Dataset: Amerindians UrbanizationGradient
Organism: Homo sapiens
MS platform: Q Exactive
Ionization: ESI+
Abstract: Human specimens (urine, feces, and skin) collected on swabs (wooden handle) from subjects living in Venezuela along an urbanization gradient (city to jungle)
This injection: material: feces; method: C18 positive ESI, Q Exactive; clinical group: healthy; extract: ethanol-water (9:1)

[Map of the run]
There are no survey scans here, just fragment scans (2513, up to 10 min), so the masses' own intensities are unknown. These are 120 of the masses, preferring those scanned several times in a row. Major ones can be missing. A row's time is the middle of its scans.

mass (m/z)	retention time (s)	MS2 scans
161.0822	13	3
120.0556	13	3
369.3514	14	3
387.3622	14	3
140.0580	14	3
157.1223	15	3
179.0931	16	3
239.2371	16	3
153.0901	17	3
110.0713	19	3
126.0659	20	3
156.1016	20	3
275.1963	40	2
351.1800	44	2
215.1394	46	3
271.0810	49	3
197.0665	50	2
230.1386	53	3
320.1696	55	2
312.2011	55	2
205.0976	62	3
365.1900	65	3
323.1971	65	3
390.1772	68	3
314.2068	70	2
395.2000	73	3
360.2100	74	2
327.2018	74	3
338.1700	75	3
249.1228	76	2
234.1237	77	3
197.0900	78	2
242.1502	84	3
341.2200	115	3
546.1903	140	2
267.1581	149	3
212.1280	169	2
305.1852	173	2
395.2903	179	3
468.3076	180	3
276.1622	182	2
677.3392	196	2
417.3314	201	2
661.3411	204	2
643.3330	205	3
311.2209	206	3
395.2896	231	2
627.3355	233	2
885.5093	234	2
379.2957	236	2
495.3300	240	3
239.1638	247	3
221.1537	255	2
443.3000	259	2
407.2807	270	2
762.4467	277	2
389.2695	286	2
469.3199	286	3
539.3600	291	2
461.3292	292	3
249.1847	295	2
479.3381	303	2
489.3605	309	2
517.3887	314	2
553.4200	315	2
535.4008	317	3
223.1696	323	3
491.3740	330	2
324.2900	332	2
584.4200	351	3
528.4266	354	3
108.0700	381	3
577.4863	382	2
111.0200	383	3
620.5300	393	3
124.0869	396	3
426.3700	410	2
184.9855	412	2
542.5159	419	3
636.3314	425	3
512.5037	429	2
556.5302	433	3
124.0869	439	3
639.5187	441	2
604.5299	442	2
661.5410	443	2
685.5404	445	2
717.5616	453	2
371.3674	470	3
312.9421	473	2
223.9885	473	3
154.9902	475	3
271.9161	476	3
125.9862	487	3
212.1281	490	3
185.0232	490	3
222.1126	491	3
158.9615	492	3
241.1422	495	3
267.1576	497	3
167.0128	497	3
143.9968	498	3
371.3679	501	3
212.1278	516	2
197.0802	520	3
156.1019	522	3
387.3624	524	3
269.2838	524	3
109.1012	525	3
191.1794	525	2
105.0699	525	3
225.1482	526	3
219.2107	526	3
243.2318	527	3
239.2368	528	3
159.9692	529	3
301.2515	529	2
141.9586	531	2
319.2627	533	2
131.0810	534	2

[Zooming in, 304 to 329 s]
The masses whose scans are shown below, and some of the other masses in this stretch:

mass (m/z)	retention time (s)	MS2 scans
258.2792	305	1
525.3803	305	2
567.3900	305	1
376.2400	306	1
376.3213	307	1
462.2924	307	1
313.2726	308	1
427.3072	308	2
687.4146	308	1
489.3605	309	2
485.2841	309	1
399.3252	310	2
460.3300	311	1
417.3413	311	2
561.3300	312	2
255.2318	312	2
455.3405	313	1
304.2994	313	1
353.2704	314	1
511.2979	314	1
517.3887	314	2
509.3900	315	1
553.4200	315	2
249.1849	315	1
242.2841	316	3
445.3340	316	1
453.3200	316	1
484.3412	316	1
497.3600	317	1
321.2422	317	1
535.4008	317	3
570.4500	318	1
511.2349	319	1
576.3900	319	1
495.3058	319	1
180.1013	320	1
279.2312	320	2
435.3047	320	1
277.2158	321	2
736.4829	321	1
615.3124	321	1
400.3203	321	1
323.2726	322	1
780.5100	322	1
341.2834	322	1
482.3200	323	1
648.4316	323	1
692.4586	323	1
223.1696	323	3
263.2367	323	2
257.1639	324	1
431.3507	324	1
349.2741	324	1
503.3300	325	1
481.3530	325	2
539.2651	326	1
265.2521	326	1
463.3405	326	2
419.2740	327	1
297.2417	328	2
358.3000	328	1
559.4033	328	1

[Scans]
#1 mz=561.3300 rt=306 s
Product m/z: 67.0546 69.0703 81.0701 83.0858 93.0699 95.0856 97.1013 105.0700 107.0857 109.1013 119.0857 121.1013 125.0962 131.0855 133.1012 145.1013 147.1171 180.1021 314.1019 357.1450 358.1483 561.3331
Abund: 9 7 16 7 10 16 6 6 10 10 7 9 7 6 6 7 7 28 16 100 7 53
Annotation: Small ions: 147.1171 C11H15+, 145.1013 C11H13+, 131.0855 C10H11+, 119.0857 C9H11+, 109.1013 C8H13+, 107.0857 C8H11+, 105.0700 C8H9+, 97.1013 C7H13+, 95.0856 C7H11+, 93.0699 C7H9+, 83.0858 C6H11+, 81.0701 C6H9+, 69.0703 C5H9+, 67.0546 C5H7+.

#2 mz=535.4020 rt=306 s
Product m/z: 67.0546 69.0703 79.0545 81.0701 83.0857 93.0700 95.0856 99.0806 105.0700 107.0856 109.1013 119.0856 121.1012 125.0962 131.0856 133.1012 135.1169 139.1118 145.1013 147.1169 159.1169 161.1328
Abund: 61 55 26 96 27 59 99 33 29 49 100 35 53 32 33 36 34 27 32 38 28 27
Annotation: C32H55O6+; most likely C32H54O6 as [M+H]+. No structure assigned.
Assigned peaks:
67.0546: C5H7+
69.0703: C5H9+
79.0545: C6H7+
81.0701: C6H9+
83.0857: C6H11+
93.0700: C7H9+
95.0856: C7H11+
99.0806: C6H11O+
105.0700: C8H9+
107.0856: C8H11+
109.1013: C8H13+
119.0856: C9H11+
125.0962: C8H13O+
131.0856: C10H11+
135.1169: C10H15+
139.1118: C9H15O+
145.1013: C11H13+
147.1169: C11H15+
159.1169: C12H15+
161.1328: C12H17+
Structure candidates for C32H54O6 [M+H]+, most likely first:
0.21 C=CC=CC(C)C1OC(=O)CCC=CC(C)C(O)CC(O)C=CC(C)C(O)C(C)CC(C)CCC(O)C1C
0.03 C=CC=CC(C)C(O)C(C)C1CCC(C)CC(C)C(O)C(C)C=CC(O)CC(O)C(C)C=CCCC(=O)O1
0.76 other

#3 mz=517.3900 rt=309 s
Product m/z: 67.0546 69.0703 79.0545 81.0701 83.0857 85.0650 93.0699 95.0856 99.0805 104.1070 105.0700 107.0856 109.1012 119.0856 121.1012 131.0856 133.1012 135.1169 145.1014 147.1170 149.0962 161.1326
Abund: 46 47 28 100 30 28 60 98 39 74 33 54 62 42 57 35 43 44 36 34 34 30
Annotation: Elutes with scan 2, and the two masses fit one molecule, C32H54O6, as [M+H]+ there and [M+H-H2O]+ here. The ion is then C32H53O5+.
Assigned peaks:
67.0546: C5H7+
69.0703: C5H9+
79.0545: C6H7+
81.0701: C6H9+
83.0857: C6H11+
85.0650: C5H9O+
93.0699: C7H9+
95.0856: C7H11+
99.0805: C6H11O+
105.0700: C8H9+
107.0856: C8H11+
109.1012: C8H13+
119.0856: C9H11+
131.0856: C10H11+
135.1169: C10H15+
145.1014: C11H13+
147.1170: C11H15+
149.0962: C10H13O+
161.1326: C12H17+

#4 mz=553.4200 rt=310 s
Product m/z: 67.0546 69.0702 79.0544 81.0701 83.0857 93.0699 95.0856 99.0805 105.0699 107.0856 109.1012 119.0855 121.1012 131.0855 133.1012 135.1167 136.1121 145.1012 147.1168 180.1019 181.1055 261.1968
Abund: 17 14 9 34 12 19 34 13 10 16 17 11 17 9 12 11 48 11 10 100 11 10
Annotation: Ion formula probably C31H57N2O6+.
Assigned peaks:
67.0546: C5H7+
69.0702: C5H9+
79.0544: C6H7+
81.0701: C6H9+
83.0857: C6H11+
93.0699: C7H9+
95.0856: C7H11+
99.0805: C6H11O+
105.0699: C8H9+
107.0856: C8H11+
109.1012: C8H13+
119.0855: C9H11+
131.0855: C10H11+
135.1167: C10H15+
136.1121: C9H14N+
145.1012: C11H13+
147.1168: C11H15+
180.1019: C10H14NO2+
261.1968: C16H25N2O+
Structure candidates for C31H53NO6 [M+NH4]+, most likely first:
0.33 CCCCCC=CC(C)=CC1CC(C)CC=CCCC(O)C(OC(N)=O)CCC(C)CC(O)C(C)C(=O)O1
0.67 other

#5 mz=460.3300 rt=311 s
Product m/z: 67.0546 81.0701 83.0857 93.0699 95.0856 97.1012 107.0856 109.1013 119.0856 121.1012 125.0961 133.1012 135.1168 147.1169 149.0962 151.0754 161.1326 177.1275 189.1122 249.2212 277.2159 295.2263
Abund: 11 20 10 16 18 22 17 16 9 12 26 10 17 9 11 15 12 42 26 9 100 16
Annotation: Small ions: 161.1326 C12H17+, 147.1169 C11H15+, 135.1168 C10H15+, 119.0856 C9H11+, 109.1013 C8H13+, 107.0856 C8H11+, 97.1012 C7H13+, 95.0856 C7H11+, 93.0699 C7H9+, 83.0857 C6H11+, 81.0701 C6H9+, 67.0546 C5H7+.

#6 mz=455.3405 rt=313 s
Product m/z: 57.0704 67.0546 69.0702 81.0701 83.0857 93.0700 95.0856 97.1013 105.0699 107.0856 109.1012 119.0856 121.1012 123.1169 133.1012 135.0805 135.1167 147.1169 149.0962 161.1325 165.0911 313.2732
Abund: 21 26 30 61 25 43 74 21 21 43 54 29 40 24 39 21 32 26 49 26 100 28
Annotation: Small ions: 161.1325 C12H17+, 147.1169 C11H15+, 135.1167 C10H15+, 123.1169 C9H15+, 119.0856 C9H11+, 109.1012 C8H13+, 107.0856 C8H11+, 105.0699 C8H9+, 97.1013 C7H13+, 95.0856 C7H11+, 93.0700 C7H9+, 83.0857 C6H11+, 81.0701 C6H9+, 69.0702 C5H9+, 67.0546 C5H7+, 57.0704 C4H9+.

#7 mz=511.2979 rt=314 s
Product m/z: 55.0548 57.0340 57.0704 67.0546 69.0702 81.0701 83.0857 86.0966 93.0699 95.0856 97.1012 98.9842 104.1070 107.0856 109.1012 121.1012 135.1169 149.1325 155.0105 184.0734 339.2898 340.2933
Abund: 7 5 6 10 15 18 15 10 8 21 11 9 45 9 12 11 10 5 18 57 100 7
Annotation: Small ions: 149.1325 C11H17+, 135.1169 C10H15+, 109.1012 C8H13+, 107.0856 C8H11+, 104.1070 C5H14NO+, 97.1012 C7H13+, 95.0856 C7H11+, 93.0699 C7H9+, 86.0966 C5H12N+, 83.0857 C6H11+, 81.0701 C6H9+, 69.0702 C5H9+, 67.0546 C5H7+, 57.0704 C4H9+, 57.0340 C3H5O+, 55.0548 C4H7+.

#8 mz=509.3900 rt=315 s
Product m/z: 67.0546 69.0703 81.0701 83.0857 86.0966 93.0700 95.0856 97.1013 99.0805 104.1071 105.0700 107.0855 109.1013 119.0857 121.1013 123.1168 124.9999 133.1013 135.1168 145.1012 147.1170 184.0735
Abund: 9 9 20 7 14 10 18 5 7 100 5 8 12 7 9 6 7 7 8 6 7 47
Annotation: Small ions: 147.1170 C11H15+, 145.1012 C11H13+, 135.1168 C10H15+, 123.1168 C9H15+, 119.0857 C9H11+, 109.1013 C8H13+, 107.0855 C8H11+, 105.0700 C8H9+, 104.1071 C5H14NO+, 97.1013 C7H13+, 95.0856 C7H11+, 93.0700 C7H9+, 86.0966 C5H12N+, 83.0857 C6H11+, 81.0701 C6H9+, 69.0703 C5H9+, 67.0546 C5H7+.

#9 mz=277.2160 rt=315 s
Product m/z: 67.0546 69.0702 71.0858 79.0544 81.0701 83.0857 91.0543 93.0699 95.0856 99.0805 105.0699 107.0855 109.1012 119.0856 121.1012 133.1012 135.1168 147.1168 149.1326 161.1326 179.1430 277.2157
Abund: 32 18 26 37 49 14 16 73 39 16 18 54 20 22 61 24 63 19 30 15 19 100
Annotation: Ion formula C18H29O2+; adduct and structure open.
Assigned peaks:
67.0546: C5H7+
69.0702: C5H9+
71.0858: C5H11+
79.0544: C6H7+
81.0701: C6H9+
83.0857: C6H11+
91.0543: C7H7+
93.0699: C7H9+
95.0856: C7H11+
99.0805: C6H11O+
105.0699: C8H9+
107.0855: C8H11+
109.1012: C8H13+
119.0856: C9H11+
135.1168: C10H15+
147.1168: C11H15+
149.1326: C11H17+
161.1326: C12H17+
179.1430: C12H19O+ loss of C6H10O
277.2157: C18H29O2+ precursor

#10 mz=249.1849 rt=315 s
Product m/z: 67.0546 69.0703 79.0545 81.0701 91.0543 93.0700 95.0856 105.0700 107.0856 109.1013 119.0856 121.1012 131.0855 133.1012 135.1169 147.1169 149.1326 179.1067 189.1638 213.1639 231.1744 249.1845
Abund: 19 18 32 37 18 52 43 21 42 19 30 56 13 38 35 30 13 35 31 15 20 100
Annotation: Ion formula C16H25O2+; adduct and structure open.
Assigned peaks:
67.0546: C5H7+
69.0703: C5H9+
79.0545: C6H7+
81.0701: C6H9+
91.0543: C7H7+
93.0700: C7H9+
95.0856: C7H11+
105.0700: C8H9+
107.0856: C8H11+
109.1013: C8H13+
119.0856: C9H11+
131.0855: C10H11+
135.1169: C10H15+
147.1169: C11H15+
149.1326: C11H17+
179.1067: C11H15O2+ loss of C5H10
189.1638: C14H21+ loss of C2H4O2
213.1639: C16H21+ loss of 2 H2O
231.1744: C16H23O+ loss of H2O
249.1845: C16H25O2+ precursor

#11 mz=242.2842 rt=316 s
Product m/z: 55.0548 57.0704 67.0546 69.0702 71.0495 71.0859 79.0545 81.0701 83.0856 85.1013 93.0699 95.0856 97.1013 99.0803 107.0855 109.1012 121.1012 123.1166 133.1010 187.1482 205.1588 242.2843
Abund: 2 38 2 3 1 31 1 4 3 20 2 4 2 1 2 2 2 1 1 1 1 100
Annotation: Ion formula C16H36N+; adduct and structure open.
Assigned peaks:
55.0548: C4H7+
57.0704: C4H9+
69.0702: C5H9+
71.0859: C5H11+
83.0856: C6H11+
85.1013: C6H13+
97.1013: C7H13+
242.2843: C16H36N+ precursor

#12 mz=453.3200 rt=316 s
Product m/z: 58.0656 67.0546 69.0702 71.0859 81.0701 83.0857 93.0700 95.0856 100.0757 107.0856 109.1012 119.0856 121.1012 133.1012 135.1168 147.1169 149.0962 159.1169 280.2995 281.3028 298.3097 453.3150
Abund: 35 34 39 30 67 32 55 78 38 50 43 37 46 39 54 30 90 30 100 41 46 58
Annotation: Small ions: 159.1169 C12H15+, 147.1169 C11H15+, 135.1168 C10H15+, 119.0856 C9H11+, 109.1012 C8H13+, 107.0856 C8H11+, 95.0856 C7H11+, 93.0700 C7H9+, 83.0857 C6H11+, 81.0701 C6H9+, 71.0859 C5H11+, 69.0702 C5H9+, 67.0546 C5H7+, 58.0656 C3H8N+.

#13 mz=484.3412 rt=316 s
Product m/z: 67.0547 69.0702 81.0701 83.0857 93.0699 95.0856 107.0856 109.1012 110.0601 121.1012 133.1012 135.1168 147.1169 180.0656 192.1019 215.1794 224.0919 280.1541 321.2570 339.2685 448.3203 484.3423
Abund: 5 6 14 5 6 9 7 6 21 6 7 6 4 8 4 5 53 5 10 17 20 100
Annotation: Ion formula probably C30H46NO4+. A better scan would help confirm this.
Assigned peaks:
67.0547: C5H7+
69.0702: C5H9+
81.0701: C6H9+
83.0857: C6H11+
93.0699: C7H9+
95.0856: C7H11+
107.0856: C8H11+
109.1012: C8H13+
110.0601: C6H8NO+
135.1168: C10H15+
147.1169: C11H15+
180.0656: C9H10NO3+
192.1019: C11H14NO2+
215.1794: C16H23+
224.0919: C11H14NO4+
280.1541: C15H22NO4+
321.2570: C24H33+
339.2685: C24H35O+
448.3203: C30H42NO2+ loss of 2 H2O
484.3423: C30H46NO4+ precursor

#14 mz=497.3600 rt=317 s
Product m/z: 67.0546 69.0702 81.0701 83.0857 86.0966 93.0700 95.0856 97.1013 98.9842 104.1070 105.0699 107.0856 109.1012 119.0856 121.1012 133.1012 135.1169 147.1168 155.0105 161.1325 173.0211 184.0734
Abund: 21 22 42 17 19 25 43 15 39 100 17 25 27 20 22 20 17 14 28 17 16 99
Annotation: Small ions: 161.1325 C12H17+, 147.1168 C11H15+, 135.1169 C10H15+, 119.0856 C9H11+, 109.1012 C8H13+, 107.0856 C8H11+, 105.0699 C8H9+, 104.1070 C5H14NO+, 97.1013 C7H13+, 95.0856 C7H11+, 93.0700 C7H9+, 86.0966 C5H12N+, 83.0857 C6H11+, 81.0701 C6H9+, 69.0702 C5H9+, 67.0546 C5H7+.

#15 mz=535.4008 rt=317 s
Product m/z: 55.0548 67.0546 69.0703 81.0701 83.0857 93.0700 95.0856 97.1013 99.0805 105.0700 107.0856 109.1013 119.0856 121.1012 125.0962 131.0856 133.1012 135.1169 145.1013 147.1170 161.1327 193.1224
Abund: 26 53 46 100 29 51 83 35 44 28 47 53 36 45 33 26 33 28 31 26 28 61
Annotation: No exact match. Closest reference: Panaxatriol, CC1(C)CCCC(C)(C2CCC3(C)C2C(O)CC2C4(C)CCC(O)C(C)(C)C4C(O)CC23C)O1 ([M+H]+ 477.3938), shifted by +58.0055 (+C2H2O2). So [M+H]+ of C32H54O6. The scaffold is a hypothesis.
Assigned peaks:
55.0548: C4H7+
67.0546: C5H7+
69.0703: C5H9+
81.0701: C6H9+
83.0857: C6H11+
93.0700: C7H9+
95.0856: C7H11+
99.0805: C6H11O+
105.0700: C8H9+
107.0856: C8H11+
109.1013: C8H13+
119.0856: C9H11+
131.0856: C10H11+
135.1169: C10H15+
145.1013: C11H13+
147.1170: C11H15+
161.1327: C12H17+
193.1224: C12H17O2+

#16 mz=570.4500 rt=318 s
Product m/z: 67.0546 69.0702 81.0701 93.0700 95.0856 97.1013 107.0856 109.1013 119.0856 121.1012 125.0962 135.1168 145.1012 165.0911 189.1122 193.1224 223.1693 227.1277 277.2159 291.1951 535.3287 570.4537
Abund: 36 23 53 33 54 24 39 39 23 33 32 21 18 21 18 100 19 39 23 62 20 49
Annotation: Ion formula probably C36H60NO4+. Another ion of the same compound would help confirm this.
Assigned peaks:
67.0546: C5H7+
69.0702: C5H9+
81.0701: C6H9+
93.0700: C7H9+
95.0856: C7H11+
97.1013: C7H13+
107.0856: C8H11+
109.1013: C8H13+
119.0856: C9H11+
125.0962: C8H13O+
135.1168: C10H15+
145.1012: C11H13+
165.0911: C10H13O2+
189.1122: C9H17O4+
193.1224: C12H17O2+
223.1693: C14H23O2+
227.1277: C12H19O4+
277.2159: C18H29O2+
291.1951: C18H27O3+
570.4537: C36H60NO4+ precursor

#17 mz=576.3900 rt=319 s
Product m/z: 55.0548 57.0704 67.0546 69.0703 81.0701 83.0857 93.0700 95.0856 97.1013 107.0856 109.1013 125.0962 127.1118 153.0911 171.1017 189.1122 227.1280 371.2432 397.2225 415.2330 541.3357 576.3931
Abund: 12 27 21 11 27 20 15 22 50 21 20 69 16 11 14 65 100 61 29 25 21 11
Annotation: Ion formula probably C33H54NO7+. A better scan would help confirm this.
Assigned peaks:
55.0548: C4H7+
57.0704: C4H9+
67.0546: C5H7+
69.0703: C5H9+
81.0701: C6H9+
83.0857: C6H11+
93.0700: C7H9+
95.0856: C7H11+
97.1013: C7H13+
107.0856: C8H11+
109.1013: C8H13+
125.0962: C8H13O+
127.1118: C8H15O+
153.0911: C9H13O2+
171.1017: C9H15O3+
189.1122: C9H17O4+
227.1280: C12H19O4+
371.2432: C20H35O6+
397.2225: C21H33O7+
415.2330: C24H33NO5+•
576.3931: C33H54NO7+ precursor

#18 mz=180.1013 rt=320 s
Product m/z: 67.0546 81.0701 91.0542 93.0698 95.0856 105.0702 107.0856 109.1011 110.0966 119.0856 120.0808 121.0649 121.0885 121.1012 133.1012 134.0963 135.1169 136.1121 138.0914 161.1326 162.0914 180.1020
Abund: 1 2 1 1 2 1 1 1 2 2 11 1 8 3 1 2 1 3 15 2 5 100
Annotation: Ion formula C10H14NO2+; adduct and structure open.
Assigned peaks:
67.0546: C5H7+
81.0701: C6H9+ loss of C4H5NO2
91.0542: C7H7+ loss of C3H7NO2
93.0698: C7H9+ loss of C3H5NO2
95.0856: C7H11+ loss of C3H3NO2
105.0702: C8H9+ loss of C2H5NO2
107.0856: C8H11+ loss of C2H3NO2
109.1011: C8H13+ loss of C2HNO2
110.0966: C7H12N+ loss of C3H2O2
119.0856: C9H11+ loss of CH3NO2
120.0808: C8H10N+ loss of C2H4O2
121.0649: C8H9O+ loss of C2H5NO
134.0963: C9H12N+ loss of CH2O2
136.1121: C9H14N+ loss of CO2
138.0914: C8H12NO+ loss of C2H2O
162.0914: C10H12NO+ loss of H2O
180.1020: C10H14NO2+ precursor

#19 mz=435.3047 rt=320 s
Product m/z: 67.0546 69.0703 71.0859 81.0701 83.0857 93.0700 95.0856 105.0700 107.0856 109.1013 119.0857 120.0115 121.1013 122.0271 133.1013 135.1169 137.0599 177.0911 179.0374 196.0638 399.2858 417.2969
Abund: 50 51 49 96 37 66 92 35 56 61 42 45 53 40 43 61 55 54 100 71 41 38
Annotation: Losses from the precursor: 2 H2O to 399.2858. Small ions: 135.1169 C10H15+, 119.0857 C9H11+, 109.1013 C8H13+, 107.0856 C8H11+, 105.0700 C8H9+, 95.0856 C7H11+, 93.0700 C7H9+, 83.0857 C6H11+, 81.0701 C6H9+, 71.0859 C5H11+, 69.0703 C5H9+, 67.0546 C5H7+.

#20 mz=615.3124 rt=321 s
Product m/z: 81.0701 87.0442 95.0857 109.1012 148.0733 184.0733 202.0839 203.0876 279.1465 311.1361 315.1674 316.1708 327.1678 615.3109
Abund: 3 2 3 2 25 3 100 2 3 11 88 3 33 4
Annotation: C33H44N4NaO6+; most likely C33H44N4O6 as [M+Na]+. No structure assigned. Class: Tetrapyrroles and derivatives.
Assigned peaks:
148.0733: C7H11NNaO+
202.0839: C10H13NNaO2+
615.3109: C33H44N4NaO6+ precursor
Structure candidates for C33H44N4O6 [M+Na]+, most likely first:
0.14 C=CC1=C(C)C(Cc2[nH]c(CC3=C(CCC(=O)O)C(C)C(=CC4NC(=O)C(C)C4CC)N3)c(CCC(=O)O)c2C)NC1=O
0.86 other

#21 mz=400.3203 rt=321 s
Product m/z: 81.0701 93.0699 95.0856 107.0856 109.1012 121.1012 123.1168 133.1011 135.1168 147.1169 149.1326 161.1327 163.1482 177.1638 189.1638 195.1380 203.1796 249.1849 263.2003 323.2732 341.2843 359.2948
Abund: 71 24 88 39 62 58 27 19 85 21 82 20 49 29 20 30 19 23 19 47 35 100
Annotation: Ion formula C26H42NO2+; adduct and structure open.
Assigned peaks:
81.0701: C6H9+
93.0699: C7H9+
95.0856: C7H11+
107.0856: C8H11+
109.1012: C8H13+
123.1168: C9H15+
135.1168: C10H15+
147.1169: C11H15+
149.1326: C11H17+
161.1327: C12H17+
163.1482: C12H19+
177.1638: C13H21+
189.1638: C14H21+
195.1380: C12H19O2+
203.1796: C15H23+
249.1849: C16H25O2+
263.2003: C17H27O2+
323.2732: C24H35+ loss of C2H7NO2
341.2843: C24H37O+ loss of C2H5NO
359.2948: C24H39O2+ loss of C2H3N

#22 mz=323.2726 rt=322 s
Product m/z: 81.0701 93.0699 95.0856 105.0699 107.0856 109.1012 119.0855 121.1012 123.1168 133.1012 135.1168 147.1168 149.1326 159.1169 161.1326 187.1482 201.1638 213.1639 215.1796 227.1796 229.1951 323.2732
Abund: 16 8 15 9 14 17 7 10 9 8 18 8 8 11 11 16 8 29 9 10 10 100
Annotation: Ion formula C24H35+; adduct and structure open.
Assigned peaks:
81.0701: C6H9+
93.0699: C7H9+
95.0856: C7H11+
105.0699: C8H9+
107.0856: C8H11+
109.1012: C8H13+
119.0855: C9H11+
123.1168: C9H15+
135.1168: C10H15+
147.1168: C11H15+
149.1326: C11H17+
159.1169: C12H15+
161.1326: C12H17+
187.1482: C14H19+
201.1638: C15H21+
213.1639: C16H21+
215.1796: C16H23+
227.1796: C17H23+ loss of C7H12
229.1951: C17H25+ loss of C7H10
323.2732: C24H35+ precursor

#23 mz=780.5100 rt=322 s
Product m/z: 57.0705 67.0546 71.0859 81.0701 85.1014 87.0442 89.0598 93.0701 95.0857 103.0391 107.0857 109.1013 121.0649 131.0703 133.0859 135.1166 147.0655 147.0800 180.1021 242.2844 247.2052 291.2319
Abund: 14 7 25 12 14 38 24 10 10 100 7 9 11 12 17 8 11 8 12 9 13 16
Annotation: Tentatively CCCCCCCCCc1ccc(OCCOCCOCCOCCOCCOCCOCCOCCOCCOCCOCCOCC(=O)O)cc1 or a related isomer (C39H70O14, [M+NH4]+).
Assigned peaks:
57.0705: C4H9+
67.0546: C5H7+
71.0859: C5H11+
81.0701: C6H9+
85.1014: C6H13+
87.0442: C4H7O2+
89.0598: C4H9O2+
93.0701: C7H9+
95.0857: C7H11+
103.0391: C4H7O3+
107.0857: C8H11+
109.1013: C8H13+
121.0649: C8H9O+
131.0703: C6H11O3+
135.1166: C10H15+
147.0655: C6H11O4+
147.0800: C10H11O+
180.1021: C10H14NO2+
242.2844: C16H36N+
247.2052: C17H27O+
291.2319: C19H31O2+
Structure candidates for C39H70O14 [M+NH4]+, most likely first:
0.43 CCCCCCCCCc1ccc(OCCOCCOCCOCCOCCOCCOCCOCCOCCOCCOCCOCC(=O)O)cc1
0.06 CCC(C)CCC(CC)c1ccc(OCCOCCOCCOCCOCCOCCOCCOCCOCCOCCOCCOCC(=O)O)cc1
0.51 other

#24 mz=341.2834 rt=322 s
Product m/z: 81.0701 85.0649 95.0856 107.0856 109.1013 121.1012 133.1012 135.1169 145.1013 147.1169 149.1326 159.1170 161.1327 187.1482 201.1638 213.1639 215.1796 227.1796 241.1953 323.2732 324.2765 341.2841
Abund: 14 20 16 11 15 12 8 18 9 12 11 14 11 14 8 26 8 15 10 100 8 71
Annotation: Ion formula C24H37O+; adduct and structure open.
Assigned peaks:
81.0701: C6H9+
85.0649: C5H9O+
95.0856: C7H11+
107.0856: C8H11+
109.1013: C8H13+
135.1169: C10H15+
145.1013: C11H13+
147.1169: C11H15+
149.1326: C11H17+
159.1170: C12H15+
161.1327: C12H17+
187.1482: C14H19+
201.1638: C15H21+
213.1639: C16H21+
215.1796: C16H23+
227.1796: C17H23+
241.1953: C18H25+
323.2732: C24H35+ loss of H2O
341.2841: C24H37O+ precursor

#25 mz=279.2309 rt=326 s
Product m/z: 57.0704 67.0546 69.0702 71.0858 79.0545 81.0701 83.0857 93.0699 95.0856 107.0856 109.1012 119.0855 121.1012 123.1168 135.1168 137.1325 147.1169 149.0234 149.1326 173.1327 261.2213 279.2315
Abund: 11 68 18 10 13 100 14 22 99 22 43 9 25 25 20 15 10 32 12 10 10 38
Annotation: Ion formula C18H31O2+; adduct and structure open. Class: Fatty Acyls.
Assigned peaks:
57.0704: C4H9+
67.0546: C5H7+
69.0702: C5H9+
71.0858: C5H11+
79.0545: C6H7+
81.0701: C6H9+
83.0857: C6H11+
93.0699: C7H9+
95.0856: C7H11+
107.0856: C8H11+
109.1012: C8H13+
119.0855: C9H11+
123.1168: C9H15+
135.1168: C10H15+
137.1325: C10H17+
147.1169: C11H15+
149.1326: C11H17+
261.2213: C18H29O+ loss of H2O
279.2315: C18H31O2+ precursor

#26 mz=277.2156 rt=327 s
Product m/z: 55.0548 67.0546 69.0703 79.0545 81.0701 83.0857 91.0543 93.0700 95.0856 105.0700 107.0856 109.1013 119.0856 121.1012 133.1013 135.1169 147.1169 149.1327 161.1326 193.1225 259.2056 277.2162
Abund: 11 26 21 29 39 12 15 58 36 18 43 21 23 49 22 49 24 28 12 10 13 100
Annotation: Ion formula C18H29O2+; adduct and structure open.
Assigned peaks:
55.0548: C4H7+
67.0546: C5H7+
69.0703: C5H9+
79.0545: C6H7+
81.0701: C6H9+
83.0857: C6H11+
91.0543: C7H7+
93.0700: C7H9+
95.0856: C7H11+
105.0700: C8H9+
107.0856: C8H11+
109.1013: C8H13+
119.0856: C9H11+
135.1169: C10H15+
147.1169: C11H15+
149.1327: C11H17+
161.1326: C12H17+
193.1225: C12H17O2+ loss of C6H12
259.2056: C18H27O+ loss of H2O
277.2162: C18H29O2+ precursor

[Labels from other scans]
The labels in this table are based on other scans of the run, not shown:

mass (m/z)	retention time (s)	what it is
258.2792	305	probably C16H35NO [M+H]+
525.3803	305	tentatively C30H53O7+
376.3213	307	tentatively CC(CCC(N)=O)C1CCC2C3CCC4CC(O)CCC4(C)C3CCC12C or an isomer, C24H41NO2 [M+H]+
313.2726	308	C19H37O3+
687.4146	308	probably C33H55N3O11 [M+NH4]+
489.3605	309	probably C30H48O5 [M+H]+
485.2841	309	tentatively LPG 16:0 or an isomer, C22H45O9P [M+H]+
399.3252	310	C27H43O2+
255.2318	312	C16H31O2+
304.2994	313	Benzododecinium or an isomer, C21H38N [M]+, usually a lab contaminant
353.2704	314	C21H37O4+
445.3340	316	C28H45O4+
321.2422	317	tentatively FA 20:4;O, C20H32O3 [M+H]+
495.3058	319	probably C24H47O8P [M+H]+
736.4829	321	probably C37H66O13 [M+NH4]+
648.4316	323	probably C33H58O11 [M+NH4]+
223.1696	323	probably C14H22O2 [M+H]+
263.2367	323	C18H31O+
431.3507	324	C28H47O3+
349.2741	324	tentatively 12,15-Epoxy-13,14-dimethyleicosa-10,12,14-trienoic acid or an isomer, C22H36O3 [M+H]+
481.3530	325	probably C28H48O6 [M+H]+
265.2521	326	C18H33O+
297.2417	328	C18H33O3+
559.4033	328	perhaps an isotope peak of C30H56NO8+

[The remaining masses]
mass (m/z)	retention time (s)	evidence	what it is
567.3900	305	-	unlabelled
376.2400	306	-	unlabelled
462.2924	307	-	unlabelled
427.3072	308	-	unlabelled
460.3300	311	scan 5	unlabelled
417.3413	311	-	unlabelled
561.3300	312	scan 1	unlabelled
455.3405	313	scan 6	unlabelled
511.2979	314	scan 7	unlabelled
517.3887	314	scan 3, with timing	probably [M+H-H2O]+ of the molecule that gives 535.4008 (C32H54O6)
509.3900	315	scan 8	unlabelled
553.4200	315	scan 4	tentatively C31H57N2O6+
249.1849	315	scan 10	C16H25O2+
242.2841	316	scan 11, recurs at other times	C16H36N+ (perhaps background, or a peak's tail)
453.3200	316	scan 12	unlabelled
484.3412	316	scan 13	tentatively C30H46NO4+
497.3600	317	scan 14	unlabelled
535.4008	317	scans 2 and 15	probably C32H54O6 [M+H]+
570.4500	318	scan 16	tentatively C36H60NO4+
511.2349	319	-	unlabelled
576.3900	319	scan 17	tentatively C33H54NO7+
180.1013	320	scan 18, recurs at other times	C10H14NO2+ (perhaps background, or a peak's tail)
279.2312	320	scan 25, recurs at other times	C18H31O2+ (perhaps background, or a peak's tail)
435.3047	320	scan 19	unlabelled
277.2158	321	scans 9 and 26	C18H29O2+
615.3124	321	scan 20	probably C33H44N4O6 [M+Na]+
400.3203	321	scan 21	C26H42NO2+
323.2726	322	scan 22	C24H35+
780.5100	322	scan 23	tentatively CCCCCCCCCc1ccc(OCCOCCOCCOCCOCCOCCOCCOCCOCCOCCOCCOCC(=O)O)cc1 or an isomer, C39H70O14 [M+NH4]+, usually a lab contaminant
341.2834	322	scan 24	C24H37O+
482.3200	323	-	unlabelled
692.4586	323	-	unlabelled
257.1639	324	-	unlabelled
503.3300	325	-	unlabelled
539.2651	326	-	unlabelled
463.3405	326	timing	probably [M+H-H2O]+ of the molecule that gives 481.3530 (C28H48O6)
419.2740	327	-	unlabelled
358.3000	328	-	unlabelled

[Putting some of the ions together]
- At 317 s, 2 masses probably come from one molecule, C32H54O6: 535.4008 [M+H]+ and 517.3887 [M+H-H2O]+.
- At 325 s, 2 masses probably come from one molecule, C28H48O6: 481.3530 [M+H]+ and 463.3405 [M+H-H2O]+.